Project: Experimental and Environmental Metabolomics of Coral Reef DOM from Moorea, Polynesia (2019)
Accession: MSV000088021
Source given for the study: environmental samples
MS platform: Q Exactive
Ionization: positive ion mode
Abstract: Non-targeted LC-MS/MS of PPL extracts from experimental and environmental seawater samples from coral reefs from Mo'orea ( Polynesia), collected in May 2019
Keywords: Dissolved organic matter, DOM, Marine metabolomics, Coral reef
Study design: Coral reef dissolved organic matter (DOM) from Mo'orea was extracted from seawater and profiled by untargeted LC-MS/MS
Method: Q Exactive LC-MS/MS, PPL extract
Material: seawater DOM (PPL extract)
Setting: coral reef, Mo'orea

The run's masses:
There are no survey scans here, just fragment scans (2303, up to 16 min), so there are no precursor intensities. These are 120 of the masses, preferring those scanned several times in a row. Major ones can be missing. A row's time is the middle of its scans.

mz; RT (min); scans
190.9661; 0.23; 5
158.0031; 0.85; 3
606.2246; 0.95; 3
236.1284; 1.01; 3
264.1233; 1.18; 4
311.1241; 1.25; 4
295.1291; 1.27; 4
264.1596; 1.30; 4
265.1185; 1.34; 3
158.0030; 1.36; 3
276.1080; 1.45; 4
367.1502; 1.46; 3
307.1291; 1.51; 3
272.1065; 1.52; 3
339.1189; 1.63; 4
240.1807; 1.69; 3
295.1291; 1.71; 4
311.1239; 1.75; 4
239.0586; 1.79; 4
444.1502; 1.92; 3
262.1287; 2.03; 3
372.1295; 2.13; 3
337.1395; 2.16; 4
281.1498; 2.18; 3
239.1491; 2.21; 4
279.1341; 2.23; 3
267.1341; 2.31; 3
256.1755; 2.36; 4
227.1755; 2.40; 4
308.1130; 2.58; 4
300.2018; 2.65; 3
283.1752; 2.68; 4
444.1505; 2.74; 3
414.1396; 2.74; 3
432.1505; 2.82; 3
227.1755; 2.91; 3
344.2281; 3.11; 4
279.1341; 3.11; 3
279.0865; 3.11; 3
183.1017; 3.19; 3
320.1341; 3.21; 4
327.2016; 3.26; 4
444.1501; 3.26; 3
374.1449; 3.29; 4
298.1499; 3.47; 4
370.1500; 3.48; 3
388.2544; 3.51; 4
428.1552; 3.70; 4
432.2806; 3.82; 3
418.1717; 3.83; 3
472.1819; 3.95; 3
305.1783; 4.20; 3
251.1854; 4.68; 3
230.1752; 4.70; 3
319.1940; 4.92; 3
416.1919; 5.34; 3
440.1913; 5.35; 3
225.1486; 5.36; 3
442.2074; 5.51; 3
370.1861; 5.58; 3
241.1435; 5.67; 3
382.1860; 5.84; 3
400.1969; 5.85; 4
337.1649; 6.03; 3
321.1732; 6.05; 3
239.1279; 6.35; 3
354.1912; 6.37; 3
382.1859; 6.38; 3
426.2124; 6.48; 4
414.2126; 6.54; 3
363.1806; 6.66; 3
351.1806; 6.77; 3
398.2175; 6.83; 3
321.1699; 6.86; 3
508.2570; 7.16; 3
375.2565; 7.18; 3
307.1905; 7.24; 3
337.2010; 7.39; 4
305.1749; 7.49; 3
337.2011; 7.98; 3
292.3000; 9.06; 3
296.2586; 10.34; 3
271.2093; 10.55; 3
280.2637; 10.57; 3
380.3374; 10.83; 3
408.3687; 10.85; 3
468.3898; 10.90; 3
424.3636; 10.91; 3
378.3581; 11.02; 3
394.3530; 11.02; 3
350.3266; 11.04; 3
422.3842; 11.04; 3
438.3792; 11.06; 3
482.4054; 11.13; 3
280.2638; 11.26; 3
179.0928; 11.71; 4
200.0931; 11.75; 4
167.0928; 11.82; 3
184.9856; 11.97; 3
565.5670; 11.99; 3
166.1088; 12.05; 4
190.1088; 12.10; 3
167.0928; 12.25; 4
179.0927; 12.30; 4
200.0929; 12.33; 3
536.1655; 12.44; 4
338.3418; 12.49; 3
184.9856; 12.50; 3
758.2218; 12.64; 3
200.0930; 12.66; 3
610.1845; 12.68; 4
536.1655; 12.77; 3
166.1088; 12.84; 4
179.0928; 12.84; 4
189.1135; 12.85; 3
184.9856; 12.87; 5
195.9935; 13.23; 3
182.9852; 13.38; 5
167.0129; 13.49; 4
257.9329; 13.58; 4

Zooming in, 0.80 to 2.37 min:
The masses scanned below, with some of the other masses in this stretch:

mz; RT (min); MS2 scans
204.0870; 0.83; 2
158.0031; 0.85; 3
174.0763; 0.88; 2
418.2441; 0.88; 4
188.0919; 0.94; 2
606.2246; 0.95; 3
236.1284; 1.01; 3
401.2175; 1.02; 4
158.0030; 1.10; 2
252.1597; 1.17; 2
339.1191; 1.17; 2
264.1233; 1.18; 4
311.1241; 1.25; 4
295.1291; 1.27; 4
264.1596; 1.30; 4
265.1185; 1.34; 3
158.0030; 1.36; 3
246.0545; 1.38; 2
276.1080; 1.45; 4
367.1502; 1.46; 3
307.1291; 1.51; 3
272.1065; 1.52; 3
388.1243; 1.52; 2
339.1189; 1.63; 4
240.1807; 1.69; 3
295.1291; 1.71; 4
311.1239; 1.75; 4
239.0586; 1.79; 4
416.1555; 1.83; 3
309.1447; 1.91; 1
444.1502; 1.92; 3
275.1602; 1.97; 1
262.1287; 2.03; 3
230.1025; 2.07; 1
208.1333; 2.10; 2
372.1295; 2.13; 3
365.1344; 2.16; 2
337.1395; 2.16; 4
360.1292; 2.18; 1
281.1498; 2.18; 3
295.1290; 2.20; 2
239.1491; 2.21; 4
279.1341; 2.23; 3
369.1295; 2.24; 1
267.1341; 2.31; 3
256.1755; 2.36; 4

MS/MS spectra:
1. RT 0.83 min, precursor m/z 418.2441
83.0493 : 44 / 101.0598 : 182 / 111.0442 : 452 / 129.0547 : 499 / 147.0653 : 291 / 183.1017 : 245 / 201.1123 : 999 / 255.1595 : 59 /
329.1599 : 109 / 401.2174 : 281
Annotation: C20H32O8, [M+NH4]+: (AA-BD)2 cylic or an isomer (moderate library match). O=C1CCCCC(=O)OCCCCOC(=O)CCCCC(=O)OCCCCO1.
Peaks:
- m/z 83.0493 C5H7O+
- m/z 101.0598 C5H9O2+
- m/z 111.0442 C6H7O2+
- m/z 129.0547 C6H9O3+
- m/z 147.0653 C6H11O4+
- m/z 183.1017 C10H15O3+
- m/z 201.1123 C10H17O4+
- m/z 255.1595 C14H23O4+
- m/z 401.2174 C20H33O8+ (loss of NH3)

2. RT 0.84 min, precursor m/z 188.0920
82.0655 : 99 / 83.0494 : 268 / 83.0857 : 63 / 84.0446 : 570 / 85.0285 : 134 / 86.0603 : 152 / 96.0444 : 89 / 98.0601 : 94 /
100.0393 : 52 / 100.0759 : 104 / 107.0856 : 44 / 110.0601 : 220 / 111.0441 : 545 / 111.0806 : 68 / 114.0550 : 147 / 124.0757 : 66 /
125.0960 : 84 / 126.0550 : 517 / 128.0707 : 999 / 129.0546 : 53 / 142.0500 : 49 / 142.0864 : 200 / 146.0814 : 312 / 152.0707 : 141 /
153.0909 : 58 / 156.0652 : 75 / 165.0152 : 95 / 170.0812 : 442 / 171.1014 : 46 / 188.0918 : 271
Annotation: Composition C8H14NO4+; not identified further.
Peaks:
- m/z 82.0655 C5H8N+
- m/z 83.0494 C5H7O+
- m/z 83.0857 C6H11+
- m/z 84.0446 C4H6NO+
- m/z 85.0285 C4H5O2+
- m/z 86.0603 C4H8NO+
- m/z 96.0444 C5H6NO+ (loss of C3H8O3)
- m/z 98.0601 C5H8NO+ (loss of C3H6O3)
- m/z 100.0393 C4H6NO2+ (loss of C4H8O2)
- m/z 100.0759 C5H10NO+ (loss of C3H4O3)
- m/z 110.0601 C6H8NO+ (loss of C2H6O3)
- m/z 111.0441 C6H7O2+ (loss of C2H7NO2)
- m/z 111.0806 C7H11O+ (loss of CH3NO3)
- m/z 114.0550 C5H8NO2+ (loss of C3H6O2)
- m/z 124.0757 C7H10NO+ (loss of CH2O2 + H2O)
- m/z 126.0550 C6H8NO2+ (loss of C2H6O2)
- m/z 128.0707 C6H10NO2+ (loss of C2H4O2)
- m/z 129.0546 C6H9O3+ (loss of C2H5NO)
- m/z 142.0500 C6H8NO3+ (loss of C2H6O)
- m/z 142.0864 C7H12NO2+ (loss of CH2O2)
- m/z 146.0814 C6H12NO3+ (loss of C2H2O)
- m/z 152.0707 C8H10NO2+ (loss of 2 H2O)
- m/z 156.0652 C7H10NO3+ (loss of CH4O)
- m/z 170.0812 C8H12NO3+ (loss of H2O)
- m/z 188.0918 precursor

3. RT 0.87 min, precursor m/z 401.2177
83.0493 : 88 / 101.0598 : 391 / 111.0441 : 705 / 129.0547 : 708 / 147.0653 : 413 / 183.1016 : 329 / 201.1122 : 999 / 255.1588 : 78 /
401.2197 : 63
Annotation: Composition C20H33O8+; not identified further.
Peaks:
- m/z 83.0493 C5H7O+
- m/z 101.0598 C5H9O2+
- m/z 111.0441 C6H7O2+
- m/z 129.0547 C6H9O3+
- m/z 147.0653 C6H11O4+
- m/z 183.1016 C10H15O3+
- m/z 201.1122 C10H17O4+
- m/z 255.1588 C14H23O4+
- m/z 401.2197 precursor

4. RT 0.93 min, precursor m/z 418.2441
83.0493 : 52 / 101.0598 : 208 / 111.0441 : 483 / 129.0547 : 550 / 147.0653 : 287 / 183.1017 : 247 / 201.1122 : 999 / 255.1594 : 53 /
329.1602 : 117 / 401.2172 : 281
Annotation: Formula C20H32O8, ion [M+NH4]+. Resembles (AA-BD)2 cylic (O=C1CCCCC(=O)OCCCCOC(=O)CCCCC(=O)OCCCCO1) but not peak for peak; possibly an isomer.
Peaks:
- m/z 83.0493 C5H7O+
- m/z 101.0598 C5H9O2+
- m/z 111.0441 C6H7O2+
- m/z 129.0547 C6H9O3+
- m/z 147.0653 C6H11O4+
- m/z 183.1017 C10H15O3+
- m/z 201.1122 C10H17O4+
- m/z 255.1594 C14H23O4+
- m/z 401.2172 C20H33O8+ (loss of NH3)

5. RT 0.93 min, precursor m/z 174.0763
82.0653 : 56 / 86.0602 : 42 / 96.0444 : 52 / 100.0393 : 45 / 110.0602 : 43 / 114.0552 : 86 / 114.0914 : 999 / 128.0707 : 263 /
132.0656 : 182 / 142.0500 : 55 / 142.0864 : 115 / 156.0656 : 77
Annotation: Likely formula C7H11NO4 ([M+H]+, ion C7H12NO4+).
Peaks:
- m/z 82.0653 C5H8N+ (loss of C2H4O4)
- m/z 86.0602 C4H8NO+ (loss of C3H4O3)
- m/z 96.0444 C5H6NO+ (loss of C2H6O3)
- m/z 100.0393 C4H6NO2+ (loss of C3H6O2)
- m/z 110.0602 C6H8NO+ (loss of CH2O2 + H2O)
- m/z 114.0552 C5H8NO2+ (loss of C2H4O2)
- m/z 128.0707 C6H10NO2+ (loss of CH2O2)
- m/z 132.0656 C5H10NO3+ (loss of C2H2O)
- m/z 142.0500 C6H8NO3+ (loss of CH4O)
- m/z 156.0656 C7H10NO3+ (loss of H2O)

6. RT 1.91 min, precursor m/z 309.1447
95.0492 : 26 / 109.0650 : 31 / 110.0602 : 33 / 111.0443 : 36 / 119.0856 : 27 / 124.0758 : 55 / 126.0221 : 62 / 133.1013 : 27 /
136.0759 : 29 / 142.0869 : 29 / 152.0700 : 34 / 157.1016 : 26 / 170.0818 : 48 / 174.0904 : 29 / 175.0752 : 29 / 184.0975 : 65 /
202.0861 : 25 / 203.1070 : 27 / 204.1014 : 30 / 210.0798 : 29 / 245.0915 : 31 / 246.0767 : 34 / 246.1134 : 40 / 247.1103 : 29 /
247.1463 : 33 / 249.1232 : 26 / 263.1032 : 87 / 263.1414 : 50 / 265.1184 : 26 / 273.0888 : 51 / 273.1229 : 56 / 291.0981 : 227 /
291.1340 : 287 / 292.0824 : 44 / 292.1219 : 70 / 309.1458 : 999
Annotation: Composition C15H21N2O5+; not identified further.
Peaks:
- m/z 95.0492 C6H7O+
- m/z 109.0650 C7H9O+
- m/z 110.0602 C6H8NO+
- m/z 111.0443 C6H7O2+
- m/z 119.0856 C9H11+
- m/z 124.0758 C7H10NO+
- m/z 133.1013 C10H13+
- m/z 136.0759 C8H10NO+
- m/z 142.0869 C7H12NO2+
- m/z 152.0700 C8H10NO2+
- m/z 157.1016 C12H13+
- m/z 170.0818 C8H12NO3+
- m/z 175.0752 C11H11O2+
- m/z 184.0975 C9H14NO3+
- m/z 202.0861 C12H12NO2+
- m/z 203.1070 C13H15O2+
- m/z 204.1014 C12H14NO2+
- m/z 210.0798 C13H10N2O+•
- m/z 245.0915 C13H13N2O3+
- m/z 246.0767 C13H12NO4+
- m/z 246.1134 C14H16NO3+ (loss of CH5NO2)
- m/z 249.1232 C13H17N2O3+ (loss of C2H4O2)
- m/z 263.1032 C13H15N2O4+ (loss of C2H6O)
- m/z 265.1184 C13H17N2O4+ (loss of C2H4O)
- m/z 273.1229 C15H17N2O3+ (loss of 2 H2O)
- m/z 291.1340 C15H19N2O4+ (loss of H2O)
- m/z 309.1458 precursor

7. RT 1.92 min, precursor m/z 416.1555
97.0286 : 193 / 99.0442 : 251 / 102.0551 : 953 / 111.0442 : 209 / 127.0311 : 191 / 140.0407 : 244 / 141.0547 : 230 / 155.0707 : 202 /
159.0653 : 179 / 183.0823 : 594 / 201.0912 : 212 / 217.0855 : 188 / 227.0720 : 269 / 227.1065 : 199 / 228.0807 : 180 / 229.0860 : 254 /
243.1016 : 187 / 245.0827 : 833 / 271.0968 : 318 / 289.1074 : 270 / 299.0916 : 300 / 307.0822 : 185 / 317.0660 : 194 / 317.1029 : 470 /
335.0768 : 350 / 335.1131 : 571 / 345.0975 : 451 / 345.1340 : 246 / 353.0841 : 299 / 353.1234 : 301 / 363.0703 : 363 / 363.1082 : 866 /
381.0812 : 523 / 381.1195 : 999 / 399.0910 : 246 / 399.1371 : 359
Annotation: Composition C18H26NO10+; not identified further.
Peaks:
- m/z 97.0286 C5H5O2+
- m/z 99.0442 C5H7O2+
- m/z 111.0442 C6H7O2+
- m/z 141.0547 C7H9O3+
- m/z 155.0707 C8H11O3+
- m/z 159.0653 C7H11O4+
- m/z 201.0912 C13H13O2+
- m/z 217.0855 C13H13O3+
- m/z 227.1065 C15H15O2+
- m/z 228.0807 C17H10N+
- m/z 243.1016 C15H15O3+
- m/z 271.0968 C16H15O4+
- m/z 289.1074 C16H17O5+
- m/z 299.0916 C17H15O5+
- m/z 307.0822 C15H15O7+
- m/z 317.0660 C16H13O7+
- m/z 317.1029 C17H17O6+
- m/z 335.0768 C16H15O8+
- m/z 335.1131 C17H19O7+
- m/z 345.0975 C18H17O7+
- m/z 353.1234 C17H21O8+ (loss of CH5NO2)
- m/z 363.1082 C18H19O8+ (loss of 2 H2O + NH3)
- m/z 381.1195 C18H21O9+ (loss of H2O + NH3)

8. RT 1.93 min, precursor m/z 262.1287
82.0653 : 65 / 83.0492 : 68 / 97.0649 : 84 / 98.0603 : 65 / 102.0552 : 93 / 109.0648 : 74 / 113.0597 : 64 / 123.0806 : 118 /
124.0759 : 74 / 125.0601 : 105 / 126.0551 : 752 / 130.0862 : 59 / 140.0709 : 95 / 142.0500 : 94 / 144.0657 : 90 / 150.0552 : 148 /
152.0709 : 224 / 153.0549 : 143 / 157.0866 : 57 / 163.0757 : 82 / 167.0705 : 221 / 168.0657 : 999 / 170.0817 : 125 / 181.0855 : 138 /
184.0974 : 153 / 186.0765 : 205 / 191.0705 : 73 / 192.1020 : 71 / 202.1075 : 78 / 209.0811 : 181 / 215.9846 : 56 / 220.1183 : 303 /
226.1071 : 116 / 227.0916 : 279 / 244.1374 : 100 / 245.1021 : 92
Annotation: Composition C11H20NO6+; not identified further.
Peaks:
- m/z 82.0653 C5H8N+
- m/z 83.0492 C5H7O+
- m/z 97.0649 C6H9O+
- m/z 98.0603 C5H8NO+
- m/z 102.0552 C4H8NO2+
- m/z 109.0648 C7H9O+
- m/z 113.0597 C6H9O2+
- m/z 123.0806 C8H11O+
- m/z 124.0759 C7H10NO+
- m/z 125.0601 C7H9O2+
- m/z 126.0551 C6H8NO2+
- m/z 130.0862 C6H12NO2+
- m/z 140.0709 C7H10NO2+
- m/z 142.0500 C6H8NO3+
- m/z 144.0657 C6H10NO3+
- m/z 150.0552 C8H8NO2+
- m/z 152.0709 C8H10NO2+
- m/z 153.0549 C8H9O3+
- m/z 157.0866 C8H13O3+
- m/z 163.0757 C10H11O2+
- m/z 167.0705 C9H11O3+
- m/z 168.0657 C8H10NO3+
- m/z 170.0817 C8H12NO3+ (loss of C3H8O3)
- m/z 181.0855 C10H13O3+
- m/z 184.0974 C9H14NO3+ (loss of C2H6O3)
- m/z 186.0765 C8H12NO4+ (loss of C3H8O2)
- m/z 191.0705 C11H11O3+
- m/z 202.1075 C9H16NO4+ (loss of C2H4O2)
- m/z 209.0811 C11H13O4+ (loss of 2 H2O + NH3)
- m/z 220.1183 C9H18NO5+ (loss of C2H2O)
- m/z 226.1071 C11H16NO4+ (loss of 2 H2O)
- m/z 227.0916 C11H15O5+ (loss of H2O + NH3)
- m/z 245.1021 C11H17O6+ (loss of NH3)

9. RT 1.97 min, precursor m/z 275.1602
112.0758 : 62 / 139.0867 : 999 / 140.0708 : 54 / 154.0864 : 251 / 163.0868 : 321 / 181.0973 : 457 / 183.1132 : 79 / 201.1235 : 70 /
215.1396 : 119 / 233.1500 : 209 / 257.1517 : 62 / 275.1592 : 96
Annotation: Composition C12H23N2O5+; not identified further.
Peaks:
- m/z 112.0758 C6H10NO+
- m/z 139.0867 C7H11N2O+
- m/z 140.0708 C7H10NO2+
- m/z 154.0864 C8H12NO2+
- m/z 163.0868 C9H11N2O+
- m/z 181.0973 C9H13N2O2+
- m/z 183.1132 C9H15N2O2+ (loss of C3H8O3)
- m/z 201.1235 C9H17N2O3+ (loss of C3H6O2)
- m/z 215.1396 C10H19N2O3+ (loss of C2H4O2)
- m/z 233.1500 C10H21N2O4+ (loss of C2H2O)
- m/z 275.1592 precursor

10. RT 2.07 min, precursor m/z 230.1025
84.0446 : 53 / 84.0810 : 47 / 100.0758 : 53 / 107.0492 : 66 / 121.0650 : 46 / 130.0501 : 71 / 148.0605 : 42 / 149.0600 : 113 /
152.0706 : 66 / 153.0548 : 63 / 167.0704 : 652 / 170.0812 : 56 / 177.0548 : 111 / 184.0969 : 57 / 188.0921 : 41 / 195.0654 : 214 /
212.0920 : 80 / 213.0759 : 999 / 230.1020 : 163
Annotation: Composition C10H16NO5+; not identified further.
Peaks:
- m/z 84.0446 C4H6NO+
- m/z 84.0810 C5H10N+
- m/z 100.0758 C5H10NO+
- m/z 107.0492 C7H7O+
- m/z 121.0650 C8H9O+
- m/z 130.0501 C5H8NO3+
- m/z 148.0605 C5H10NO4+ (loss of C5H6O)
- m/z 149.0600 C9H9O2+
- m/z 152.0706 C8H10NO2+ (loss of C2H6O3)
- m/z 153.0548 C8H9O3+ (loss of C2H7NO2)
- m/z 167.0704 C9H11O3+ (loss of CH5NO2)
- m/z 170.0812 C8H12NO3+ (loss of C2H4O2)
- m/z 177.0548 C10H9O3+ (loss of 2 H2O + NH3)
- m/z 184.0969 C9H14NO3+ (loss of CH2O2)
- m/z 188.0921 C8H14NO4+ (loss of C2H2O)
- m/z 195.0654 C10H11O4+ (loss of H2O + NH3)
- m/z 212.0920 C10H14NO4+ (loss of H2O)
- m/z 213.0759 C10H13O5+ (loss of NH3)
- m/z 230.1020 precursor

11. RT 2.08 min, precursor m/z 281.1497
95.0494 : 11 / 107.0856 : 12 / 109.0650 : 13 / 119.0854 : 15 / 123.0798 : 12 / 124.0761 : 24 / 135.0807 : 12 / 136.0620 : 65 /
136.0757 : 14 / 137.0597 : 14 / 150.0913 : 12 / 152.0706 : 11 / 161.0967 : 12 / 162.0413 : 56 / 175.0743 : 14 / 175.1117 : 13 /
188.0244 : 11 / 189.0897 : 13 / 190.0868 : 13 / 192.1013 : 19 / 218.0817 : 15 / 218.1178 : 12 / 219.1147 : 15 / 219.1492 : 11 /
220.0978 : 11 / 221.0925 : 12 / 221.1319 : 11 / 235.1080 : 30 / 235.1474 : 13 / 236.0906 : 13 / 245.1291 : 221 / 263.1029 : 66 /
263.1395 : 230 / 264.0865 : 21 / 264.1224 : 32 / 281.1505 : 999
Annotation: Composition C14H21N2O4+; not identified further.
Peaks:
- m/z 95.0494 C6H7O+
- m/z 107.0856 C8H11+
- m/z 109.0650 C7H9O+
- m/z 119.0854 C9H11+
- m/z 123.0798 C8H11O+
- m/z 124.0761 C7H10NO+
- m/z 135.0807 C9H11O+
- m/z 136.0757 C8H10NO+
- m/z 137.0597 C8H9O2+
- m/z 150.0913 C9H12NO+
- m/z 152.0706 C8H10NO2+
- m/z 161.0967 C11H13O+
- m/z 175.1117 C12H15O+
- m/z 190.0868 C11H12NO2+ (loss of C3H9NO2)
- m/z 192.1013 C11H14NO2+ (loss of C3H7NO2)
- m/z 218.0817 C12H12NO3+
- m/z 218.1178 C13H16NO2+ (loss of CH5NO2)
- m/z 219.1492 C13H19N2O+ (loss of CH2O3)
- m/z 220.0978 C12H14NO3+ (loss of C2H7NO)
- m/z 221.0925 C11H13N2O3+ (loss of C3H8O)
- m/z 235.1080 C12H15N2O3+ (loss of C2H6O)
- m/z 245.1291 C14H17N2O2+ (loss of 2 H2O)
- m/z 263.1395 C14H19N2O3+ (loss of H2O)
- m/z 264.1224 C14H18NO4+ (loss of NH3)
- m/z 281.1505 precursor

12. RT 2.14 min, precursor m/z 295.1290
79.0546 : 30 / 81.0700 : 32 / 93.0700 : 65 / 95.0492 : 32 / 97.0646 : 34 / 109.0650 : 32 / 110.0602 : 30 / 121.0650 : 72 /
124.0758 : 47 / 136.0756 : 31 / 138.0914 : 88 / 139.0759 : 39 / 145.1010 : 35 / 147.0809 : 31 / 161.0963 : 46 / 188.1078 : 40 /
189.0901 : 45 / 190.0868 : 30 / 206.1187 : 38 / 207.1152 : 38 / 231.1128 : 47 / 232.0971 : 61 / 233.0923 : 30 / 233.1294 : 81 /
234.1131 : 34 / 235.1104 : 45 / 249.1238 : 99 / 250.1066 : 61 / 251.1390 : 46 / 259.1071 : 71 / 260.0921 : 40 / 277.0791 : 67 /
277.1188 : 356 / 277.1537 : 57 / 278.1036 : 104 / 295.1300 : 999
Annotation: Composition C14H19N2O5+; not identified further.
Peaks:
- m/z 79.0546 C6H7+
- m/z 81.0700 C6H9+
- m/z 93.0700 C7H9+
- m/z 95.0492 C6H7O+
- m/z 97.0646 C6H9O+
- m/z 109.0650 C7H9O+
- m/z 110.0602 C6H8NO+
- m/z 121.0650 C8H9O+
- m/z 124.0758 C7H10NO+
- m/z 136.0756 C8H10NO+
- m/z 138.0914 C8H12NO+
- m/z 139.0759 C8H11O2+
- m/z 145.1010 C11H13+
- m/z 147.0809 C10H11O+
- m/z 161.0963 C11H13O+
- m/z 188.1078 C12H14NO+
- m/z 190.0868 C11H12NO2+
- m/z 206.1187 C12H16NO2+ (loss of C2H3NO3)
- m/z 231.1128 C13H15N2O2+ (loss of CH2O2 + H2O)
- m/z 232.0971 C13H14NO3+ (loss of CH5NO2)
- m/z 233.0923 C12H13N2O3+ (loss of C2H6O2)
- m/z 233.1294 C13H17N2O2+ (loss of CH2O3)
- m/z 234.1131 C13H16NO3+ (loss of CH3NO2)
- m/z 249.1238 C13H17N2O3+ (loss of CH2O2)
- m/z 251.1390 C13H19N2O3+ (loss of CO2)
- m/z 259.1071 C14H15N2O3+ (loss of 2 H2O)
- m/z 260.0921 C14H14NO4+ (loss of H2O + NH3)
- m/z 277.1188 C14H17N2O4+ (loss of H2O)
- m/z 295.1300 precursor

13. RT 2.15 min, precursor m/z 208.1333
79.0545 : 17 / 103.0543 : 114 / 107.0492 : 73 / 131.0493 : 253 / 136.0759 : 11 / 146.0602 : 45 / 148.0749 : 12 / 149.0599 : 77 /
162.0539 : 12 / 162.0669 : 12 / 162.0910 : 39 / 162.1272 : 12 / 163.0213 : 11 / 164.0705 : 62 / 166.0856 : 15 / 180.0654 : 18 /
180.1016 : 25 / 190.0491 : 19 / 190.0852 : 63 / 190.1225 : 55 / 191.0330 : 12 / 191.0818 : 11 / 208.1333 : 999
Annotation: Composition C12H18NO2+; not identified further.
Peaks:
- m/z 79.0545 C6H7+
- m/z 103.0543 C8H7+
- m/z 107.0492 C7H7O+
- m/z 131.0493 C9H7O+
- m/z 136.0759 C8H10NO+ (loss of C4H8O)
- m/z 146.0602 C9H8NO+
- m/z 148.0749 C9H10NO+ (loss of C3H8O)
- m/z 149.0599 C9H9O2+ (loss of C3H9N)
- m/z 162.0910 C10H12NO+ (loss of C2H6O)
- m/z 162.1272 C11H16N+ (loss of CH2O2)
- m/z 164.0705 C9H10NO2+ (loss of C3H8)
- m/z 166.0856 C9H12NO2+ (loss of C3H6)
- m/z 180.1016 C10H14NO2+ (loss of C2H4)
- m/z 190.1225 C12H16NO+ (loss of H2O)
- m/z 208.1333 precursor

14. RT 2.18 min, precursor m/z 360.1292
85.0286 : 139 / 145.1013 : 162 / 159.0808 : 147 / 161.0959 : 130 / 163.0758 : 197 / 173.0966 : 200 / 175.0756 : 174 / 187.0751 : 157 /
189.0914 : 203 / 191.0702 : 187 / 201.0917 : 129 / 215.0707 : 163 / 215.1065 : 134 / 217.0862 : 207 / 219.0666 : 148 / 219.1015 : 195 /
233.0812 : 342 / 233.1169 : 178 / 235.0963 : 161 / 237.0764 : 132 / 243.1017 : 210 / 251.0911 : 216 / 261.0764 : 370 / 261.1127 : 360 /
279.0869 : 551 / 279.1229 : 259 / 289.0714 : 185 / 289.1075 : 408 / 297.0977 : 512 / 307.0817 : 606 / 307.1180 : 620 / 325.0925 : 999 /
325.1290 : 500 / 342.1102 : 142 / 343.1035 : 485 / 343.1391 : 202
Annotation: Likely formula C15H18O9 ([M+NH4]+, ion C15H22NO9+).
Peaks:
- m/z 85.0286 C4H5O2+
- m/z 145.1013 C11H13+
- m/z 159.0808 C11H11O+
- m/z 161.0959 C11H13O+
- m/z 163.0758 C10H11O2+
- m/z 173.0966 C12H13O+
- m/z 175.0756 C11H11O2+
- m/z 187.0751 C12H11O2+
- m/z 189.0914 C12H13O2+
- m/z 191.0702 C11H11O3+
- m/z 201.0917 C13H13O2+
- m/z 215.0707 C13H11O3+
- m/z 215.1065 C14H15O2+
- m/z 217.0862 C13H13O3+
- m/z 219.1015 C13H15O3+
- m/z 233.0812 C13H13O4+
- m/z 233.1169 C14H17O3+
- m/z 235.0963 C13H15O4+
- m/z 237.0764 C12H13O5+
- m/z 251.0911 C13H15O5+
- m/z 261.0764 C14H13O5+
- m/z 279.0869 C14H15O6+
- m/z 289.0714 C15H13O6+
- m/z 297.0977 C14H17O7+ (loss of CH5NO2)
- m/z 307.0817 C15H15O7+ (loss of 2 H2O + NH3)
- m/z 325.0925 C15H17O8+ (loss of H2O + NH3)
- m/z 343.1035 C15H19O9+ (loss of NH3)

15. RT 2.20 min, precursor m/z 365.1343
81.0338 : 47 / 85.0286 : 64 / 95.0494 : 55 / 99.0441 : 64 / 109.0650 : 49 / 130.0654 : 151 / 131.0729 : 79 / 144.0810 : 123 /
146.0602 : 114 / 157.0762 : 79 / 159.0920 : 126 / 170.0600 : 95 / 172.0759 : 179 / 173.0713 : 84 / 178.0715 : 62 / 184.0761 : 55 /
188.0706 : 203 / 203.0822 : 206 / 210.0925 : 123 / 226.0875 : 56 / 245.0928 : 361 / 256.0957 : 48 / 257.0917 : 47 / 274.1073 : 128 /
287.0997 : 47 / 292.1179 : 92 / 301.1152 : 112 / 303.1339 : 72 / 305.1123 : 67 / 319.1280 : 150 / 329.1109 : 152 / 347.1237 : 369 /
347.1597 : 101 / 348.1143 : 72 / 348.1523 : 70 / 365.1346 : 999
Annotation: Likely formula C17H20N2O7 ([M+H]+, ion C17H21N2O7+).
Peaks:
- m/z 81.0338 C5H5O+
- m/z 85.0286 C4H5O2+
- m/z 95.0494 C6H7O+
- m/z 99.0441 C5H7O2+
- m/z 109.0650 C7H9O+
- m/z 130.0654 C9H8N+
- m/z 131.0729 C9H9N+•
- m/z 144.0810 C10H10N+
- m/z 146.0602 C9H8NO+
- m/z 157.0762 C10H9N2+
- m/z 159.0920 C10H11N2+
- m/z 170.0600 C11H8NO+
- m/z 172.0759 C11H10NO+
- m/z 173.0713 C10H9N2O+
- m/z 178.0715 C6H12NO5+
- m/z 184.0761 C12H10NO+
- m/z 188.0706 C11H10NO2+
- m/z 203.0822 C11H11N2O2+
- m/z 210.0925 C14H12NO+
- m/z 245.0928 C13H13N2O3+
- m/z 257.0917 C14H13N2O3+
- m/z 274.1073 C15H16NO4+ (loss of C2H5NO3)
- m/z 287.0997 C12H17NO7+•
- m/z 292.1179 C15H18NO5+ (loss of C2H3NO2)
- m/z 301.1152 C13H19NO7+•
- m/z 303.1339 C16H19N2O4+ (loss of CH2O3)
- m/z 347.1237 C17H19N2O6+ (loss of H2O)
- m/z 365.1346 precursor

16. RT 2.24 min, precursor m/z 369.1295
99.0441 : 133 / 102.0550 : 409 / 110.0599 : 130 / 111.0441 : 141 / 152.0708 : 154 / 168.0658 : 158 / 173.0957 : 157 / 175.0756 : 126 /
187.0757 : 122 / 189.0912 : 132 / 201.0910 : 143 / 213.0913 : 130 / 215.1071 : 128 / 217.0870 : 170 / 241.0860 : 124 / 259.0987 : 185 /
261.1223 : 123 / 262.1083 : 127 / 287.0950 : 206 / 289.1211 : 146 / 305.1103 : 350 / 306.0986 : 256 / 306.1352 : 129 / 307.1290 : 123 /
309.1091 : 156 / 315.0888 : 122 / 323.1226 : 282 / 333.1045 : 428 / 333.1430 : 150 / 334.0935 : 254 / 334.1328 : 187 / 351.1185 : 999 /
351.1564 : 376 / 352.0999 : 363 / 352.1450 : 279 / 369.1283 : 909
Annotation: Composition C16H21N2O8+; not identified further.
Peaks:
- m/z 99.0441 C5H7O2+
- m/z 102.0550 C4H8NO2+
- m/z 110.0599 C6H8NO+
- m/z 111.0441 C6H7O2+
- m/z 152.0708 C8H10NO2+
- m/z 168.0658 C8H10NO3+
- m/z 173.0957 C12H13O+
- m/z 175.0756 C11H11O2+
- m/z 187.0757 C12H11O2+
- m/z 189.0912 C12H13O2+
- m/z 201.0910 C13H13O2+
- m/z 213.0913 C14H13O2+
- m/z 215.1071 C14H15O2+
- m/z 217.0870 C13H13O3+
- m/z 241.0860 C15H13O3+
- m/z 262.1083 C14H16NO4+
- m/z 305.1103 C12H19NO8+•
- m/z 307.1290 C15H19N2O5+ (loss of CH2O3)
- m/z 309.1091 C14H17N2O6+ (loss of C2H4O2)
- m/z 351.1185 C16H19N2O7+ (loss of H2O)
- m/z 369.1283 precursor

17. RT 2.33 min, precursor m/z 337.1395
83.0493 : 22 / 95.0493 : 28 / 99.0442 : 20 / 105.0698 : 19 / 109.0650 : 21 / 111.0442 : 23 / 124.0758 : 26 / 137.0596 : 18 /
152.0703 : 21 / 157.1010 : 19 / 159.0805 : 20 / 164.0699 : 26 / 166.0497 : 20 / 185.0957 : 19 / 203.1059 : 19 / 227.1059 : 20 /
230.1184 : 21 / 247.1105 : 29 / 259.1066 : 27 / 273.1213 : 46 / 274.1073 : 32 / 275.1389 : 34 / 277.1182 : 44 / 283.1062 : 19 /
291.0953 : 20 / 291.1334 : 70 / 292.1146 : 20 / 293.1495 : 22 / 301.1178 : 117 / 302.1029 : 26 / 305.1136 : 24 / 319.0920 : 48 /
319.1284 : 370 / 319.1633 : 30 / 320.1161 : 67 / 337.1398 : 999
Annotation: Likely formula C16H20N2O6 ([M+H]+, ion C16H21N2O6+).
Peaks:
- m/z 83.0493 C5H7O+
- m/z 95.0493 C6H7O+
- m/z 99.0442 C5H7O2+
- m/z 105.0698 C8H9+
- m/z 109.0650 C7H9O+
- m/z 111.0442 C6H7O2+
- m/z 124.0758 C7H10NO+
- m/z 137.0596 C8H9O2+
- m/z 152.0703 C8H10NO2+
- m/z 157.1010 C12H13+
- m/z 159.0805 C11H11O+
- m/z 164.0699 C9H10NO2+
- m/z 166.0497 C8H8NO3+
- m/z 185.0957 C13H13O+
- m/z 203.1059 C13H15O2+
- m/z 227.1059 C15H15O2+
- m/z 230.1184 C14H16NO2+
- m/z 273.1213 C12H19NO6+•
- m/z 274.1073 C15H16NO4+ (loss of CH5NO2)
- m/z 275.1389 C15H19N2O3+ (loss of CH2O3)
- m/z 277.1182 C14H17N2O4+ (loss of C2H4O2)
- m/z 291.1334 C15H19N2O4+ (loss of CH2O2)
- m/z 293.1495 C15H21N2O4+ (loss of CO2)
- m/z 301.1178 C16H17N2O4+ (loss of 2 H2O)
- m/z 302.1029 C16H16NO5+ (loss of H2O + NH3)
- m/z 305.1136 C15H17N2O5+ (loss of CH4O)
- m/z 319.1284 C16H19N2O5+ (loss of H2O)
- m/z 337.1398 precursor

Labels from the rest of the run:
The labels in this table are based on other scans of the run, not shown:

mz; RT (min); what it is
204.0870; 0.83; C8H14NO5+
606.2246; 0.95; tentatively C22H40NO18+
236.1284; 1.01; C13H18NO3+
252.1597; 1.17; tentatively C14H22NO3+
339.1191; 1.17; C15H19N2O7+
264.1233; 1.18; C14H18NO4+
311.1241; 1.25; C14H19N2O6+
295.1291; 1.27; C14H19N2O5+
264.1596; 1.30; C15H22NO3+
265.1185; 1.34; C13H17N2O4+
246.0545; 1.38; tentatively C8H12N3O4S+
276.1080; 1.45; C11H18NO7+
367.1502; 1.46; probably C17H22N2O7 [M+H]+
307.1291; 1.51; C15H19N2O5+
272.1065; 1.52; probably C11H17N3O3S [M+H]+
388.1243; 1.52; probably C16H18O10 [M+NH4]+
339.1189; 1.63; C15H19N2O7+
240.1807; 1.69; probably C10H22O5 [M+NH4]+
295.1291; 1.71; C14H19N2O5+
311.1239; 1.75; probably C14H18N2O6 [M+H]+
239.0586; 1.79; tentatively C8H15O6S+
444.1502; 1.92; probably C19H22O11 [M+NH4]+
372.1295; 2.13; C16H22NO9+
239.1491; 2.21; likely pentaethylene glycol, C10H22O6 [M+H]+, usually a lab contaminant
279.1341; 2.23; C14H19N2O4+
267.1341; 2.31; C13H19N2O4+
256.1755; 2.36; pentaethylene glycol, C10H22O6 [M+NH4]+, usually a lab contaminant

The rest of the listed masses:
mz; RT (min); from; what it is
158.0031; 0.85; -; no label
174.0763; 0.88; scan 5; probably C7H11NO4 [M+H]+
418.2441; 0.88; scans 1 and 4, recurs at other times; tentatively (AA-BD)2 cylic or an isomer, C20H32O8 [M+NH4]+, usually a lab contaminant (perhaps background, or a peak's tail)
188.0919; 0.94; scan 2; C8H14NO4+
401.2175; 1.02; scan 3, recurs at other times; C20H33O8+ (perhaps background, or a peak's tail)
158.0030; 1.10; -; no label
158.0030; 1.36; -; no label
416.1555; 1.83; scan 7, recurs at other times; C18H26NO10+ (perhaps background, or a peak's tail)
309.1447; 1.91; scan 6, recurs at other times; C15H21N2O5+ (perhaps background, or a peak's tail)
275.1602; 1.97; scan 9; C12H23N2O5+
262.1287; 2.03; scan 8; C11H20NO6+
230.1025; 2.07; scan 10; C10H16NO5+
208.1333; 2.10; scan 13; C12H18NO2+
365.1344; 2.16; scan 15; probably C17H20N2O7 [M+H]+
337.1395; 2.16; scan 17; probably C16H20N2O6 [M+H]+
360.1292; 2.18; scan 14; probably C15H18O9 [M+NH4]+
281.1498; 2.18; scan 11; C14H21N2O4+
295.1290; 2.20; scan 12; C14H19N2O5+
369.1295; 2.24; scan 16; C16H21N2O8+